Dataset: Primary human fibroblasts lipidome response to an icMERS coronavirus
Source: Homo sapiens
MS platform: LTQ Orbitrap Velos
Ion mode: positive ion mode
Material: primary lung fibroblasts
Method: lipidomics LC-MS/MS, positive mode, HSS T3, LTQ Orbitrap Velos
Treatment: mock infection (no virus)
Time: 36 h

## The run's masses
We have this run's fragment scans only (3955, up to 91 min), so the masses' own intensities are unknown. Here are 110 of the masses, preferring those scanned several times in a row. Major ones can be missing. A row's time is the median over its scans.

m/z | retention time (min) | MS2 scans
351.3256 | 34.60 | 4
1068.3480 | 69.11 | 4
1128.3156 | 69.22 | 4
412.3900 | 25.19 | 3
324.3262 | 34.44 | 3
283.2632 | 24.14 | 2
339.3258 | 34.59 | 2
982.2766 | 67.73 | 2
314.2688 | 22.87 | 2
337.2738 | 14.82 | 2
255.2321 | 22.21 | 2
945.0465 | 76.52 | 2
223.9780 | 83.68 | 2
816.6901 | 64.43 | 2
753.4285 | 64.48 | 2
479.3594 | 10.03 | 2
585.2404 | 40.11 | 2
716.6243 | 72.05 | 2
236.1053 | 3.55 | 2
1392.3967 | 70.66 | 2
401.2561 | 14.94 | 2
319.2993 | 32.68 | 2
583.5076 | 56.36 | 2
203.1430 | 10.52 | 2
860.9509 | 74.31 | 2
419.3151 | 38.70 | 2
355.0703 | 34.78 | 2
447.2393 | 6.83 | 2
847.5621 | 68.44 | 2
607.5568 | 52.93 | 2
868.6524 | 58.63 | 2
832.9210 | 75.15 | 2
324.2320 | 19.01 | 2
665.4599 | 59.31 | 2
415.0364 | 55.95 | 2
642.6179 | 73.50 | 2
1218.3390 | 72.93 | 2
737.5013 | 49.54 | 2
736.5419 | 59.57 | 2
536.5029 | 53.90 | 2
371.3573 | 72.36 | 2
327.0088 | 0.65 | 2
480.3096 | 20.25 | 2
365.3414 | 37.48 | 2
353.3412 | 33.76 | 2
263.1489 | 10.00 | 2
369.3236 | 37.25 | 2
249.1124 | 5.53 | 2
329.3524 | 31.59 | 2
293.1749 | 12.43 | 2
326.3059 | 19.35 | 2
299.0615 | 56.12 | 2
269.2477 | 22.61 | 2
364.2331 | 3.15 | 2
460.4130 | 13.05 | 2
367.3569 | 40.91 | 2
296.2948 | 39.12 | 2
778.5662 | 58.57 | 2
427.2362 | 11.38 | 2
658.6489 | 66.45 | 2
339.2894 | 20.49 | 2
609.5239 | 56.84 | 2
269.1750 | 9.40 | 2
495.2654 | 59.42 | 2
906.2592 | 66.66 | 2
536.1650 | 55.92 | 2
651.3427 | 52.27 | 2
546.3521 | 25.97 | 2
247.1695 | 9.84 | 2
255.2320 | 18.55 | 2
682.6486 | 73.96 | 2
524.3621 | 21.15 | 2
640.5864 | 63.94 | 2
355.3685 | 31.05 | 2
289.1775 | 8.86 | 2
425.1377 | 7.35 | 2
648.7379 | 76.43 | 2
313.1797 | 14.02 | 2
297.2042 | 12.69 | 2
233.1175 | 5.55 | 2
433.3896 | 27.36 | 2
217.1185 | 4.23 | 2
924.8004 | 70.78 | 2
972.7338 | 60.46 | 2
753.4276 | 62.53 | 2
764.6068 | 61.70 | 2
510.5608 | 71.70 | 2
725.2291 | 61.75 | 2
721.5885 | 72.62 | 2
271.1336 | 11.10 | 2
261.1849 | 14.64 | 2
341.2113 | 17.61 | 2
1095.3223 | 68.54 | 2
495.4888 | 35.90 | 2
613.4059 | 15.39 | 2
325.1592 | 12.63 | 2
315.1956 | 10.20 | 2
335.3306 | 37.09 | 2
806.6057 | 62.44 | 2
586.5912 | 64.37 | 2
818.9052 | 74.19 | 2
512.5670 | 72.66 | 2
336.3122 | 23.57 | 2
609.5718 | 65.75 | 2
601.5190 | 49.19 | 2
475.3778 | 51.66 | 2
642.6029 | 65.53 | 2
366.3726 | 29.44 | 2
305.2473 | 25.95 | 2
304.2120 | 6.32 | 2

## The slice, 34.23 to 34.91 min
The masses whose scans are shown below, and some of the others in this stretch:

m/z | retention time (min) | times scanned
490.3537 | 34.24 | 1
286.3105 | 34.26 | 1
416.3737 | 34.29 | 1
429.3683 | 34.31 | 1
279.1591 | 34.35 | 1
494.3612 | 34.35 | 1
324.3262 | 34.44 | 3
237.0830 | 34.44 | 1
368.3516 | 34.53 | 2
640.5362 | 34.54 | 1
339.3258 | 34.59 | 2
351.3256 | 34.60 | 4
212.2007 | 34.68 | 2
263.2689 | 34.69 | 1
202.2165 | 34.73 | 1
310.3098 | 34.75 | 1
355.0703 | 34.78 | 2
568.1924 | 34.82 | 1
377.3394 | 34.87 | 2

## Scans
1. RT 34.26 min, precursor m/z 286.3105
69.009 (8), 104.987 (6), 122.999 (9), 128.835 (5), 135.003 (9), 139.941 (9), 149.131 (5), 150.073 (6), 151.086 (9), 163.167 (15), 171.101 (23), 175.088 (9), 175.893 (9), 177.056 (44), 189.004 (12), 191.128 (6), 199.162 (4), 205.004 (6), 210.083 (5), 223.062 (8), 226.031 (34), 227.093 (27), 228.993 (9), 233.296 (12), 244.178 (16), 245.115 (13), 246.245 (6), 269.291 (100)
Ion formula probably C18H40NO+. Much of the strong signal is not assigned to this ion.

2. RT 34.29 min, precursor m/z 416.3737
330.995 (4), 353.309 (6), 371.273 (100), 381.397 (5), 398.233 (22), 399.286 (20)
Ion formula probably C24H50NO4+. This scan alone may not settle the call. Much of the strong signal is not assigned to this ion.

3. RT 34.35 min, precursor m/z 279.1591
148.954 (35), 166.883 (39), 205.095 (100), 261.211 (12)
The ion is C16H23O4+. This scan alone may not settle the call. Much of the strong signal is not assigned to this ion.

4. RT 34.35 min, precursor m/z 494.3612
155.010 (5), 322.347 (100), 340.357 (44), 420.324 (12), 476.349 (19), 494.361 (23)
Lipid LPE O-20:1 (C25H52NO6P, [M+H]+); chains and positions are not fixed.
Peak formulas, by exact mass: 494.361: precursor; 476.349: C25H51NO5P+ (loss of H2O); 420.324: C22H47NO4P+ (loss of C3H6O2); 340.357: C22H46NO+ (loss of C3H7O5P); 322.347: C22H44N+ (loss of C3H9O6P); 155.010: C3H8O5P+

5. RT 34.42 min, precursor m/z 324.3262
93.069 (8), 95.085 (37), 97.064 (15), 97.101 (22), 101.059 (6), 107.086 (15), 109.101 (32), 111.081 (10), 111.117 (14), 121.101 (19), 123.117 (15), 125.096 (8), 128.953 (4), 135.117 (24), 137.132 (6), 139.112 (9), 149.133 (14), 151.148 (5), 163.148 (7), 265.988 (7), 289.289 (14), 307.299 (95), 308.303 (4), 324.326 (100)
Ion formula probably C21H42NO+.
Peak formulas, by exact mass: 324.326: precursor; 307.299: C21H39O+ (loss of NH3); 289.289: C21H37+ (loss of H2O + NH3); 163.148: C12H19+; 151.148: C11H19+ (loss of C10H23NO); 149.133: C11H17+; 139.112: C9H15O+ (loss of C12H27N); 137.132: C10H17+ (loss of C11H25NO); 135.117: C10H15+; 125.096: C8H13O+ (loss of C13H29N); 123.117: C9H15+; 121.101: C9H13+; 111.117: C8H15+; 111.081: C7H11O+; 109.101: C8H13+; 107.086: C8H11+; 97.101: C7H13+; 97.064: C6H9O+; 95.085: C7H11+; 93.069: C7H9+

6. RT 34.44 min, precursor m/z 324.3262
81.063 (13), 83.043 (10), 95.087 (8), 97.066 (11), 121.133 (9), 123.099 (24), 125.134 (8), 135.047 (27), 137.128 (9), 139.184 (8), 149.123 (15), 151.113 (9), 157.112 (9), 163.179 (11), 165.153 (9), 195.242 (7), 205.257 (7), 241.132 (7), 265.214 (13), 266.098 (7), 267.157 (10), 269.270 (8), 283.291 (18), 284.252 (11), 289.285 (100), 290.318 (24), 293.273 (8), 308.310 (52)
Ion formula probably C21H42NO+. This scan alone may not settle the call.

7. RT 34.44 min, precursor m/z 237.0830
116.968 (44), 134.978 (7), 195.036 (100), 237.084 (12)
Reads as inorganic or metal-containing ion.

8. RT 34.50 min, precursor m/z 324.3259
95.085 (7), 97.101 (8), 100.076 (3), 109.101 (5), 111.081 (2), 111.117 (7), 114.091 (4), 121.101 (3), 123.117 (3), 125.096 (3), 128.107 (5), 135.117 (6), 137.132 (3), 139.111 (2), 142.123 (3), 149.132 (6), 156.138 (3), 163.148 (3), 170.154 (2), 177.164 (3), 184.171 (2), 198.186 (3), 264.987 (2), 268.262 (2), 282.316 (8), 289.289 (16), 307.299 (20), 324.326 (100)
Likely formula C21H41NO ([M+H]+, ion C21H42NO+).
Peak formulas, by exact mass: 324.326: precursor; 307.299: C21H39O+ (loss of NH3); 289.289: C21H37+ (loss of H2O + NH3); 282.316: C19H40N+ (loss of C2H2O); 268.262: C17H34NO+ (loss of C4H8); 198.186: C12H24NO+ (loss of C9H18); 177.164: C13H21+; 170.154: C10H20NO+ (loss of C11H22); 163.148: C12H19+; 156.138: C9H18NO+ (loss of C12H24); 149.132: C11H17+; 142.123: C8H16NO+ (loss of C13H26); 139.111: C9H15O+ (loss of C12H27N); 137.132: C10H17+ (loss of C11H25NO); 135.117: C10H15+; 128.107: C7H14NO+ (loss of C14H28); 125.096: C8H13O+ (loss of C13H29N); 123.117: C9H15+; 121.101: C9H13+; 114.091: C6H12NO+; 111.117: C8H15+; 111.081: C7H11O+; 109.101: C8H13+; 100.076: C5H10NO+; 97.101: C7H13+; 95.085: C7H11+

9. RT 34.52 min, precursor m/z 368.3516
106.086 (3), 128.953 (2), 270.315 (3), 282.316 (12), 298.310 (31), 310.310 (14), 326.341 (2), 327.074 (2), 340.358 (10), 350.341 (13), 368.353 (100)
The ion is C23H46NO2+.
Peak formulas, by exact mass: 368.353: precursor; 350.341: C23H44NO+ (loss of H2O); 340.358: C22H46NO+ (loss of CO); 326.341: C21H44NO+ (loss of C2H2O); 310.310: C20H40NO+ (loss of C3H6O); 298.310: C19H40NO+ (loss of C4H6O); 282.316: C19H40N+ (loss of C4H6O2); 270.315: C18H40N+ (loss of C5H6O2); 106.086: C4H12NO2+

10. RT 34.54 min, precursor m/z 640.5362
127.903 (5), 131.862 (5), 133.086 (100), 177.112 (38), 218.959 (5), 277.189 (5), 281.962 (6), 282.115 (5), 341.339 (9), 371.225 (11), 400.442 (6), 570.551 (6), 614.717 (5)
Tentatively CCCCCCCCCCCCCCCCCCOCCOCCOCCOCCOCCOCCOCCOCCO or a related isomer (C34H70O9, [M+NH4]+).

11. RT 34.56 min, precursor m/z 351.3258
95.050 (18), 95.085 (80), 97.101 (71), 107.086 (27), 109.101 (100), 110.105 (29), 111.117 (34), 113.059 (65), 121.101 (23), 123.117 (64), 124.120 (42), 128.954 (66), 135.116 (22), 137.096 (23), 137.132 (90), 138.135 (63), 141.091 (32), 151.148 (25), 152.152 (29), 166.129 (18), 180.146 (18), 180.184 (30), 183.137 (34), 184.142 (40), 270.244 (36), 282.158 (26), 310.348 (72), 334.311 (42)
Likely formula C23H42O2 ([M+H]+, ion C23H43O2+).
Peak formulas, by exact mass: 183.137: C11H19O2+ (loss of C12H24); 151.148: C11H19+; 141.091: C8H13O2+; 137.132: C10H17+; 137.096: C9H13O+; 135.116: C10H15+; 123.117: C9H15+; 121.101: C9H13+; 113.059: C6H9O2+; 111.117: C8H15+; 109.101: C8H13+; 107.086: C8H11+; 97.101: C7H13+; 95.085: C7H11+; 95.050: C6H7O+

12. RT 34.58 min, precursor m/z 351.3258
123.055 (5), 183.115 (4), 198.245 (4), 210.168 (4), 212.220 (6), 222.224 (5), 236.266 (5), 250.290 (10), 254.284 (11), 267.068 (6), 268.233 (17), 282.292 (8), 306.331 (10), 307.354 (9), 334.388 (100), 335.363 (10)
The ion is C23H43O2+. This scan alone may not settle the call. Much of the strong signal is not assigned to this ion.

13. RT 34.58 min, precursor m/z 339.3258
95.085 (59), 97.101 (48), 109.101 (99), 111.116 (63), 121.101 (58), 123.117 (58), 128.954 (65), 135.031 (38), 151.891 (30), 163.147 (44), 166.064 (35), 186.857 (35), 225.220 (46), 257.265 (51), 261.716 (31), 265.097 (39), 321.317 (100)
The ion is C22H43O2+.

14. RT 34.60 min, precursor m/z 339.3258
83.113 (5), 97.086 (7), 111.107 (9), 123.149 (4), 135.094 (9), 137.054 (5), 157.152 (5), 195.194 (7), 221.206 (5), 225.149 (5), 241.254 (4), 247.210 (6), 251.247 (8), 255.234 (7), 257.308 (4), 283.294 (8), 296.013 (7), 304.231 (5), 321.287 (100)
The ion is C22H43O2+. This scan alone may not settle the call. Much of the strong signal is not assigned to this ion.

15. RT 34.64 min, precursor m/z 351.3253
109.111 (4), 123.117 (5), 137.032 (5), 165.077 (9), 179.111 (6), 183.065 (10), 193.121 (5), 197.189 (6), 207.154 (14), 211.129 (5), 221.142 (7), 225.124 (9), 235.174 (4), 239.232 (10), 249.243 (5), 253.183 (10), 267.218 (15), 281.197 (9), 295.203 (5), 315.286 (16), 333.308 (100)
The ion is C23H43O2+. This scan alone may not settle the call. Much of the strong signal is not assigned to this ion.

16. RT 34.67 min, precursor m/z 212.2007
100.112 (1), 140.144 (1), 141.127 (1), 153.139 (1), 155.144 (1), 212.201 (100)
Ion formula probably C13H26NO+.
Peak formulas, by exact mass: 212.201: precursor; 155.144: C10H19O+ (loss of C3H7N); 141.127: C9H17O+ (loss of C4H9N); 140.144: C9H18N+ (loss of C4H8O); 100.112: C6H14N+ (loss of C7H12O)

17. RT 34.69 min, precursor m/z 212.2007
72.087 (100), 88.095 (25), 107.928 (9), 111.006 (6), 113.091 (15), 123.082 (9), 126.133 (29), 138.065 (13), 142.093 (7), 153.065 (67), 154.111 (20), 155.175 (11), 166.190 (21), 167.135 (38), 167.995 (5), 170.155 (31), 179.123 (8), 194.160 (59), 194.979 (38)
Ion formula probably C13H26NO+. Much of the strong signal is not assigned to this ion.

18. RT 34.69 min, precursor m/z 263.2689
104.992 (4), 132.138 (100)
Ion formula probably C14H35N2O2+.
Peak formulas, by exact mass: 132.138: C7H18NO+ (loss of C7H17NO)

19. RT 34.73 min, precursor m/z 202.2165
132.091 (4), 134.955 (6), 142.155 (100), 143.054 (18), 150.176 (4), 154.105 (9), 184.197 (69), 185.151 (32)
Ion formula probably C12H28NO+. Much of the strong signal is not assigned to this ion.

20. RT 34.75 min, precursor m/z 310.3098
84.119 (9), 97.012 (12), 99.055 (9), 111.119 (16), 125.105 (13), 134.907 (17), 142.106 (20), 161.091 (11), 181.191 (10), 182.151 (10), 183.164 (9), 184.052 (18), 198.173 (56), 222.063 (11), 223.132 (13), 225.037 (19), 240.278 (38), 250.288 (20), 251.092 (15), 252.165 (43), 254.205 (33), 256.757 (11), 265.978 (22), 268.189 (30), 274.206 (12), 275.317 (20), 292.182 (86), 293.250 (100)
Precursor loses C2H4O2 to 250.288. Low-mass fragments fit 99.055 C4H7N2O+.

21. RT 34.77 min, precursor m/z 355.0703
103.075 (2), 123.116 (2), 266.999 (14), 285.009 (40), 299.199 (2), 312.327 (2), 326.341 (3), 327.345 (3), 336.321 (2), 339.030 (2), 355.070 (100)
Reads as siloxane background ion.

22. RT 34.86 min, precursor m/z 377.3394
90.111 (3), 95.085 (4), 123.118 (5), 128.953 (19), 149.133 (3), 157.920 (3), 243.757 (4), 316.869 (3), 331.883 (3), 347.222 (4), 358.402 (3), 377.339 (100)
Low-mass fragments fit 149.133 C11H17+, 95.085 C7H11+.

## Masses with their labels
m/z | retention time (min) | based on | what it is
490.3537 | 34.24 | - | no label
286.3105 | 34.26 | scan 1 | tentatively C18H40NO+ (the spectrum may be mixed)
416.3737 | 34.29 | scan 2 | tentatively C24H50NO4+ (the spectrum may be mixed)
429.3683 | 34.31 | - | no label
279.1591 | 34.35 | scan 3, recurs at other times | probably C16H23O4+ (the spectrum may be mixed) (perhaps background, or a peak's tail)
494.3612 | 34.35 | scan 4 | LPE O-20:1, C25H52NO6P [M+H]+
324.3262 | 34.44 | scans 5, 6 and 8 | probably C21H41NO [M+H]+
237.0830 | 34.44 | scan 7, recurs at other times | probably an inorganic or metal-containing ion (perhaps background, or a peak's tail)
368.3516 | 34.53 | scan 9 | C23H46NO2+
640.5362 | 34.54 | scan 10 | tentatively CCCCCCCCCCCCCCCCCCOCCOCCOCCOCCOCCOCCOCCOCCO or an isomer, C34H70O9 [M+NH4]+, usually a lab contaminant
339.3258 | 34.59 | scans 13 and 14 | probably C22H43O2+
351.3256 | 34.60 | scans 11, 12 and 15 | probably C23H42O2 [M+H]+
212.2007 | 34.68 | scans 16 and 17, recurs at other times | tentatively C13H26NO+ (perhaps background, or a peak's tail)
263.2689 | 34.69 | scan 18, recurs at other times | tentatively C14H35N2O2+ (perhaps background, or a peak's tail)
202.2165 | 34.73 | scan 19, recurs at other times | tentatively C12H28NO+ (the spectrum may be mixed) (perhaps background, or a peak's tail)
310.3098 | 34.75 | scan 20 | no label
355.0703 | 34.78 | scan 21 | probably a siloxane background ion
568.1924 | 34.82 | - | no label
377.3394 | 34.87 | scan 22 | no label